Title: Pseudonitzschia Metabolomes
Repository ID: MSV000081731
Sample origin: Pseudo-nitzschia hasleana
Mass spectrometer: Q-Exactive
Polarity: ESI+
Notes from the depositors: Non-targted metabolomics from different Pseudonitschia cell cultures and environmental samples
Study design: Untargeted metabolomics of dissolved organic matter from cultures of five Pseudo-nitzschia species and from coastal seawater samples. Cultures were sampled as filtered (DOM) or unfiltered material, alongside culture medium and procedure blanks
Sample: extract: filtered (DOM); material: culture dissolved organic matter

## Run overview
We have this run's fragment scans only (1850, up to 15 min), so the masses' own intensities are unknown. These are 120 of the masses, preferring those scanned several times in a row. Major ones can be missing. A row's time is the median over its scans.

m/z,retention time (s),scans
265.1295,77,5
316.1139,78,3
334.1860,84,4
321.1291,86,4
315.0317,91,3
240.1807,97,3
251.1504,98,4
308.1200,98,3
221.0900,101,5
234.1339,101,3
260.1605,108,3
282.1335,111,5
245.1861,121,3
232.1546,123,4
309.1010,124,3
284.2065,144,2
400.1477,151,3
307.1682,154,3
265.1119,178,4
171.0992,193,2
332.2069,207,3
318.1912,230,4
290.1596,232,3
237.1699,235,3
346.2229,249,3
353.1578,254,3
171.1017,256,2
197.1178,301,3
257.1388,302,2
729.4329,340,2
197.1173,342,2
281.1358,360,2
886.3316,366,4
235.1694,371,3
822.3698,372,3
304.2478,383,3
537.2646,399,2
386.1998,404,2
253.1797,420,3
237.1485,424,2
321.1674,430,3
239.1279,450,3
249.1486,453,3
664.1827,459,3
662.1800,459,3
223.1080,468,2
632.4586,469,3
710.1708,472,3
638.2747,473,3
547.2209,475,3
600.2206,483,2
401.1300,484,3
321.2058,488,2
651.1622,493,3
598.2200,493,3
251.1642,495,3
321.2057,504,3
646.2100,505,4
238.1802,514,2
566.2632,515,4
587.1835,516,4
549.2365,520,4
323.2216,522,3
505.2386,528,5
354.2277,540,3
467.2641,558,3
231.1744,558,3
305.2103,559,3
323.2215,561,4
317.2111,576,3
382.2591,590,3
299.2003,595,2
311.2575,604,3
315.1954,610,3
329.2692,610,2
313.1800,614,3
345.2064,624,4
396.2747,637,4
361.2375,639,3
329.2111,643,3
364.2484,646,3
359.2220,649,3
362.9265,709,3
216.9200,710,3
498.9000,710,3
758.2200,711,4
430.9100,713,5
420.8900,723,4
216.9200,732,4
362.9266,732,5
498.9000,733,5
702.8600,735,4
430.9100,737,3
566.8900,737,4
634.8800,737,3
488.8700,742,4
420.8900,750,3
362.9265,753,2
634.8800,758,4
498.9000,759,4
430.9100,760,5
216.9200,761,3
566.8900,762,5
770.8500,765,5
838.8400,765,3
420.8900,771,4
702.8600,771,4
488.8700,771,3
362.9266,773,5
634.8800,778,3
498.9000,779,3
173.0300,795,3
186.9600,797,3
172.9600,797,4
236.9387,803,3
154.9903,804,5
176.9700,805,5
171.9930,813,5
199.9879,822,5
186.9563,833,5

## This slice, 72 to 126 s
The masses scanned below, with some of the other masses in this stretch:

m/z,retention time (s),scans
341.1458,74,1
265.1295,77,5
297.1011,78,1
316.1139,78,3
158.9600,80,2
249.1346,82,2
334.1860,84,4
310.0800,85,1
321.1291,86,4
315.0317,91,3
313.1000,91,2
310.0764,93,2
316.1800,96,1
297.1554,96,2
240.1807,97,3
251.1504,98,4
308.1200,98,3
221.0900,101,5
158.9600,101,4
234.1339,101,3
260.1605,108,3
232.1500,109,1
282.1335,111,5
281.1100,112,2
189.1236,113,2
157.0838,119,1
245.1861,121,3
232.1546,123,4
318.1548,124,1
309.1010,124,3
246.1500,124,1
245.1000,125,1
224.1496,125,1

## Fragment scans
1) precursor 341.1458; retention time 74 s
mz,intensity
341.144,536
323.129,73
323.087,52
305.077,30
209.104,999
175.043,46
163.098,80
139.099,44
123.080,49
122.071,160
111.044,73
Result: Ion formula probably C14H21N4O6+.
Assigned peaks: 341.144 C14H21N4O6+ precursor | 209.104 C9H13N4O2+ | 163.098 C8H11N4+ | 139.099 C6H11N4+ | 123.080 C8H11O+ | 122.071 C6H8N3+ | 111.044 C6H7O2+

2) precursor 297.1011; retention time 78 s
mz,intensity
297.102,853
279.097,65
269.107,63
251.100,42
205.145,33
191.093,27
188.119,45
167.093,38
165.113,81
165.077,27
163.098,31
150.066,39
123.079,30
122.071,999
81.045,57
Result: Ion formula probably C12H17N4O3S+.
Assigned peaks: 297.102 C12H17N4O3S+ precursor | 269.107 C11H17N4O2S+ loss of CO | 188.119 C11H14N3+ | 165.113 C8H13N4+ | 122.071 C6H8N3+ | 81.045 C4H5N2+

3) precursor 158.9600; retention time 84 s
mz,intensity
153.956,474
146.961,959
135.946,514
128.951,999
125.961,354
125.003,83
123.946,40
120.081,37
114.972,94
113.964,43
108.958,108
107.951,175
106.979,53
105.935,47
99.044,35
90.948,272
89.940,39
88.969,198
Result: Likely inorganic or metal-containing ion.

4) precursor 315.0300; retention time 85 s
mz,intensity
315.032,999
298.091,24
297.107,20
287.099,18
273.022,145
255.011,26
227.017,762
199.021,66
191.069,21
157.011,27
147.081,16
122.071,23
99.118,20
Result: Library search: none. Tentative formulas, best first: C14H12NaO5S+ 0.17.

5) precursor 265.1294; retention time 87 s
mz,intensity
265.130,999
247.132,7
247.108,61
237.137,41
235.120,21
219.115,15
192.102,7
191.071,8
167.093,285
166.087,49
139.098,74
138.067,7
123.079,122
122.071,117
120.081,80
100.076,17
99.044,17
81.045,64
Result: Ion formula C12H17N4O3+; adduct and structure open. A better scan would help confirm this.
Assigned peaks: 265.130 C12H17N4O3+ precursor | 167.093 C7H11N4O+ loss of C5H6O2 | 166.087 C9H12NO2+ loss of C3H5N3O | 139.098 C6H11N4+ | 123.079 C6H9N3+• | 122.071 C6H8N3+ | 120.081 C8H10N+ | 100.076 C5H10NO+ | 99.044 C5H7O2+ | 81.045 C4H5N2+

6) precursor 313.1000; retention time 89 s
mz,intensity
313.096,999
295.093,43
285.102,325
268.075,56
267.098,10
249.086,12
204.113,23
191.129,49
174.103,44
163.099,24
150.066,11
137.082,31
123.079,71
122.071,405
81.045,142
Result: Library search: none. No confident formula. Small ions: 81.045 C4H5N2+.

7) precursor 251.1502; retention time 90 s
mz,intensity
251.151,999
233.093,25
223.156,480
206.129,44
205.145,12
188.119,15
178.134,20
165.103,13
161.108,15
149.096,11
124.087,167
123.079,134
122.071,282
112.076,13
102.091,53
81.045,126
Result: C12H19N4O2+; most likely C12H18N4O2 as [M+H]+. No structure assigned. Class: Diazines.
Assigned peaks: 251.151 C12H19N4O2+ precursor | 223.156 C11H19N4O+ loss of CO | 206.129 C11H16N3O+ loss of CH3NO | 178.134 C10H16N3+ loss of C2H3NO2 | 124.087 C6H10N3+ | 123.079 C6H9N3+• | 122.071 C6H8N3+ | 102.091 C5H12NO+ | 81.045 C4H5N2+
Candidates for C12H18N4O2 [M+H]+, with the chance of each: CC(=CCCO)N(C=O)Cc1cnc(C)nc1N 19% | CCC(=O)C(C)N(C=O)Cc1cnc(C)nc1N (in silico) 9% | not listed 72%

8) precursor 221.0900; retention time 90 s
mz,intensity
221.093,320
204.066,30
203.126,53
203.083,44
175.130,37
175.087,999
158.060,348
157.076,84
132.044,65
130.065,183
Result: C11H13N2O3+; most likely C11H12N2O3 as [M+H]+. No structure assigned. Class: Carboxylic acids and derivatives.
Assigned peaks: 221.093 C11H13N2O3+ precursor | 203.083 C11H11N2O2+ loss of H2O | 175.087 C10H11N2O+ loss of CH2O2 | 158.060 C10H8NO+ loss of CH5NO2 | 157.076 C10H9N2+ loss of CH2O2 + H2O | 132.044 C8H6NO+ loss of C3H7NO2 | 130.065 C9H8N+ loss of C2H5NO3
Candidates, with the chance of each: Oxindolylalanine, NC(CC1C(=O)Nc2ccccc21)C(=O)O as [M+H]+ 10% | 2-hydroxy-tryptophan, NC(Cc1c(O)[nH]c2ccccc12)C(=O)O as [M+H]+ 6% | NC(Cc1cccc(CC(=O)NO)c1)C(=O)O as [M+H-H2O]+ 3% | not listed 81%

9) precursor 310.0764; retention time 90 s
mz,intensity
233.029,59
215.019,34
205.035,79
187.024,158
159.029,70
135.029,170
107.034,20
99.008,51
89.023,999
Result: Ion formula probably C10H16NO10+.
Assigned peaks: 233.029 C8H9O8+ loss of C2H7NO2 | 205.035 C7H9O7+ | 187.024 C7H7O6+ | 159.029 C6H7O5+ | 135.029 C4H7O5+ | 99.008 C4H3O3+ | 89.023 C3H5O3+
Candidates for C10H12O10 [M+NH4]+, with the chance of each: CC(=O)OC(CC(=O)OC(CC(=O)O)C(=O)O)C(=O)O (in silico) 6% | CC(=O)OC(CC(=O)O)C(=O)OC(CC(=O)O)C(=O)O (in silico) 5% | CC(=O)OC(CC(=O)O)C(=O)OC(=O)C(O)CC(=O)O 4% | not listed 85%

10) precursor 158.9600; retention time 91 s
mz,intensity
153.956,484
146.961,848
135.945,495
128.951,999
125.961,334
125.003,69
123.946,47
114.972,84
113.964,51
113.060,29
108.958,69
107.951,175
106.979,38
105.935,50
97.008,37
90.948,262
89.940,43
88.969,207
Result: Likely inorganic or metal-containing ion.

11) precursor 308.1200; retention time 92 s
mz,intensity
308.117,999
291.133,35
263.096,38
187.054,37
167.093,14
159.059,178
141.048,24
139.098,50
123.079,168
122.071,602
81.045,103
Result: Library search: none. Tentative formulas, best first: C9H18N5O7+ 0.16. Small ions: 122.071 C6H8N3+, 81.045 C4H5N2+.

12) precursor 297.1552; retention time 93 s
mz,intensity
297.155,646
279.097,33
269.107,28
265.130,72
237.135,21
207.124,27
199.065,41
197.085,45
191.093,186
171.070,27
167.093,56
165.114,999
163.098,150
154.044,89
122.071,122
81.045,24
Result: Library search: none. Tentative formulas, best first: C13H21N4O4+ 0.15. Neutral losses: C5H8O4 to 165.114. Small ions: 165.114 C8H13N4+, 163.098 C8H11N4+, 122.071 C6H8N3+.

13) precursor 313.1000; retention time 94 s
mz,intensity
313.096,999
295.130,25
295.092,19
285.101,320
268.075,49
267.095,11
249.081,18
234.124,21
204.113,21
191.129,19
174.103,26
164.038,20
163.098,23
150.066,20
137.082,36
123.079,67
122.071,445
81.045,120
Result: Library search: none. No confident formula. Small ions: 163.098 C8H11N4+, 137.082 C6H9N4+, 81.045 C4H5N2+.

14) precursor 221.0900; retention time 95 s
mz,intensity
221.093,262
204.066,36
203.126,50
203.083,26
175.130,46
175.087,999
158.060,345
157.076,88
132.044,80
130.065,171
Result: C11H13N2O3+; most likely C11H12N2O3 as [M+H]+. No structure assigned. Class: Carboxylic acids and derivatives.
Assigned peaks: 221.093 C11H13N2O3+ precursor | 175.087 C10H11N2O+ loss of CH2O2 | 158.060 C10H8NO+ loss of CH5NO2 | 157.076 C10H9N2+ loss of CH2O2 + H2O | 132.044 C8H6NO+ loss of C3H7NO2 | 130.065 C9H8N+ loss of C2H5NO3
Candidates, with the chance of each: Oxindolylalanine, NC(CC1C(=O)Nc2ccccc21)C(=O)O as [M+H]+ 10% | 2-hydroxy-tryptophan, NC(Cc1c(O)[nH]c2ccccc12)C(=O)O as [M+H]+ 6% | NC(Cc1cccc(CC(=O)NO)c1)C(=O)O as [M+H-H2O]+ 3% | not listed 81%

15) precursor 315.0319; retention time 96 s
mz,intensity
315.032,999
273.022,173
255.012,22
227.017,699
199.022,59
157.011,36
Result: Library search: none. Tentative formulas, best first: C16H11O5S+ 0.32; C11H12ClN4O3S+ 0.09. Neutral losses: C2H2O to 273.022.

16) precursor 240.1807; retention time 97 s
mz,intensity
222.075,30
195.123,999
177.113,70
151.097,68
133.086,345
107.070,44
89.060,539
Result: Likely 3,6,9,12-Tetraoxatetradecan-1-ol, CCOCCOCCOCCOCCO (C10H22O5, [M+NH4]+). Class: Organooxygen compounds.
Assigned peaks: 195.123 C8H19O5+ loss of C2H7N | 177.113 C8H17O4+ | 151.097 C6H15O4+ from *OCCOCCOCCO | 107.070 C4H11O3+ from *OCCOCCO | 89.060 C4H9O2+
Candidates for C10H22O5 [M+NH4]+, with the chance of each: 3,6,9,12-Tetraoxatetradecan-1-ol, CCOCCOCCOCCOCCO 73% | not listed 27%

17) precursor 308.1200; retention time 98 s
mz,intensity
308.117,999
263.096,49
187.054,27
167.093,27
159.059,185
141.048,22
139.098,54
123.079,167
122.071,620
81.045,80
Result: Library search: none. Tentative formulas, best first: C9H18N5O7+ 0.22. Small ions: 122.071 C6H8N3+, 81.045 C4H5N2+.

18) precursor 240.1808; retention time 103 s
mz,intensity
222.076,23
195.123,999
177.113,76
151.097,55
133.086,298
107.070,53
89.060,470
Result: Likely 3,6,9,12-Tetraoxatetradecan-1-ol, CCOCCOCCOCCOCCO (C10H22O5, [M+NH4]+). Class: Organooxygen compounds.
Assigned peaks: 195.123 C8H19O5+ loss of C2H7N | 177.113 C8H17O4+ | 151.097 C6H15O4+ from *OCCOCCOCCO | 107.070 C4H11O3+ from *OCCOCCO | 89.060 C4H9O2+
Candidates for C10H22O5 [M+NH4]+, with the chance of each: 3,6,9,12-Tetraoxatetradecan-1-ol, CCOCCOCCOCCOCCO 73% | not listed 27%

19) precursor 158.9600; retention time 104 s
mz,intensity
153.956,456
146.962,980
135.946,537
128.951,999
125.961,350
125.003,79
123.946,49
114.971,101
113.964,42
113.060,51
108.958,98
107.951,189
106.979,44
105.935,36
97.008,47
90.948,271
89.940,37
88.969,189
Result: Likely inorganic or metal-containing ion.

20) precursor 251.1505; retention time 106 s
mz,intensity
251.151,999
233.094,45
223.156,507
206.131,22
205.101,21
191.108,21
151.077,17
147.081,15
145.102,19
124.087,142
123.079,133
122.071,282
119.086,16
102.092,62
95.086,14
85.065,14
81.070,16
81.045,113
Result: C12H19N4O2+; most likely C12H18N4O2 as [M+H]+. No structure assigned. Class: Diazines.
Assigned peaks: 251.151 C12H19N4O2+ precursor | 223.156 C11H19N4O+ loss of CO | 124.087 C6H10N3+ | 123.079 C6H9N3+• | 122.071 C6H8N3+ | 102.092 C5H12NO+ | 81.045 C4H5N2+
Candidates for C12H18N4O2 [M+H]+, with the chance of each: CC(=CCCO)N(C=O)Cc1cnc(C)nc1N 19% | CCC(=O)C(C)N(C=O)Cc1cnc(C)nc1N (in silico) 9% | not listed 72%

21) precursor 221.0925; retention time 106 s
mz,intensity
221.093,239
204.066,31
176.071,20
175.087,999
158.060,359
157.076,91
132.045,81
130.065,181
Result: [M+H]+ of C11H12N2O3; best candidate, uncertain: Oxindolylalanine, NC(CC1C(=O)Nc2ccccc21)C(=O)O. Class: Indoles and derivatives.
Assigned peaks: 221.093 C11H13N2O3+ precursor | 175.087 C10H11N2O+ loss of CH2O2 | 158.060 C10H8NO+ loss of CH5NO2 | 157.076 C10H9N2+ loss of CH2O2 + H2O | 132.045 C8H6NO+ loss of C3H7NO2 | 130.065 C9H8N+ loss of C2H5NO3
Candidates for C11H12N2O3 [M+H]+, with the chance of each: Oxindolylalanine, NC(CC1C(=O)Nc2ccccc21)C(=O)O 64% | O=C(O)C1CC2c3ccccc3NOC2N1 4% | 2-(3-amino-2-oxo-3,4-dihydro-1H-quinolin-4-yl)acetic acid, NC1C(=O)Nc2ccccc2C1CC(=O)O 4% | O=C(O)C1CC2(O)c3ccccc3NC2N1 3% | not listed 25%

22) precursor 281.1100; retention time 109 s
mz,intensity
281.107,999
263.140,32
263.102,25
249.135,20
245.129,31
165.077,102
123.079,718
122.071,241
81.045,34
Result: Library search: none. Tentative formulas, best first: C8H17N4O7+ 0.65. The first would be C8H16N4O7 as [M+H]+. If C8H17N4O7+: peaks explained: 165.077 C7H9N4O+, 122.071 C6H8N3+, 81.045 C4H5N2+.

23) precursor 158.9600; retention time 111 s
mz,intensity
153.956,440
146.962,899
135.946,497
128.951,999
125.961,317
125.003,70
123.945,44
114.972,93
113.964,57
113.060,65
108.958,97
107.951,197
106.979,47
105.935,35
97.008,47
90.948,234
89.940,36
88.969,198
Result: Likely inorganic or metal-containing ion.

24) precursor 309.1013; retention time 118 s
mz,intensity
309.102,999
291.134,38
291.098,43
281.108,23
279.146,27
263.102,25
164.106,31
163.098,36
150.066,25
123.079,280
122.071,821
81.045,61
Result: [M+H]+ of C13H16N4O3S; best candidate, uncertain: cycotiamine, CC(=C1CCOC(=O)S1)N(C=O)Cc1cnc(C)nc1N.
Assigned peaks: 309.102 C13H17N4O3S+ precursor | 163.098 C8H11N4+ | 123.079 C6H9N3+• | 122.071 C6H8N3+ | 81.045 C4H5N2+
Candidates for C13H16N4O3S [M+H]+, with the chance of each: cycotiamine, CC(=C1CCOC(=O)S1)N(C=O)Cc1cnc(C)nc1N 53% | not listed 47%

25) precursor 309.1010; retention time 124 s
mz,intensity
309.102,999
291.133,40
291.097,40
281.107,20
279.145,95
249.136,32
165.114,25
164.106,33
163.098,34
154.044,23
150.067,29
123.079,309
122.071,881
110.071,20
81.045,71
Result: [M+H]+ of C13H16N4O3S; best candidate, uncertain: cycotiamine, CC(=C1CCOC(=O)S1)N(C=O)Cc1cnc(C)nc1N.
Assigned peaks: 309.102 C13H17N4O3S+ precursor | 123.079 C6H9N3+• | 122.071 C6H8N3+ | 81.045 C4H5N2+
Candidates for C13H16N4O3S [M+H]+, with the chance of each: cycotiamine, CC(=C1CCOC(=O)S1)N(C=O)Cc1cnc(C)nc1N 53% | not listed 47%

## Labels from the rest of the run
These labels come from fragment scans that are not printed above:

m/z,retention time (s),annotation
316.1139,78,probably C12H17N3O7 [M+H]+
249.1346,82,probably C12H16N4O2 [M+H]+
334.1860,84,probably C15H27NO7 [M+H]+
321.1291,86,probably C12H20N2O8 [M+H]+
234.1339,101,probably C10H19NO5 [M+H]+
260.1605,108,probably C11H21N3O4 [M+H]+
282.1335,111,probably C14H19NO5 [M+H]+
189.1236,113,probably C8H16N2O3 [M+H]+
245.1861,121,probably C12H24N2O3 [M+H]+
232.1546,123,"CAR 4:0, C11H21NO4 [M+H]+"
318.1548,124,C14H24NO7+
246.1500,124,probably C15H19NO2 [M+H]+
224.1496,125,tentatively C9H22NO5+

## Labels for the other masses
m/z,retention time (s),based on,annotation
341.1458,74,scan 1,tentatively C14H21N4O6+
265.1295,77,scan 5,probably C12H17N4O3+
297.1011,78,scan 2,tentatively C12H17N4O3S+
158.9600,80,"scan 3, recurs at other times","probably an inorganic or metal-containing ion (perhaps background, or a peak's tail)"
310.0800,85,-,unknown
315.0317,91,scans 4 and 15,unknown
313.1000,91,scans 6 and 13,unknown
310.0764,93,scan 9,tentatively C10H16NO10+
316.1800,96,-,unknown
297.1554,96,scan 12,unknown
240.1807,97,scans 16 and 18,"likely 3,6,9,12-Tetraoxatetradecan-1-ol, C10H22O5 [M+NH4]+, usually a lab contaminant"
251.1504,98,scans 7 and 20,probably C12H18N4O2 [M+H]+
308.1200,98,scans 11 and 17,unknown
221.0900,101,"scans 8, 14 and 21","tentatively Oxindolylalanine, C11H12N2O3 [M+H]+"
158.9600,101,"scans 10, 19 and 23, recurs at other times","probably an inorganic or metal-containing ion (perhaps background, or a peak's tail)"
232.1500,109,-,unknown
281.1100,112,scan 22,unknown
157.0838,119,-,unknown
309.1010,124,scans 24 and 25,"tentatively cycotiamine, C13H16N4O3S [M+H]+"
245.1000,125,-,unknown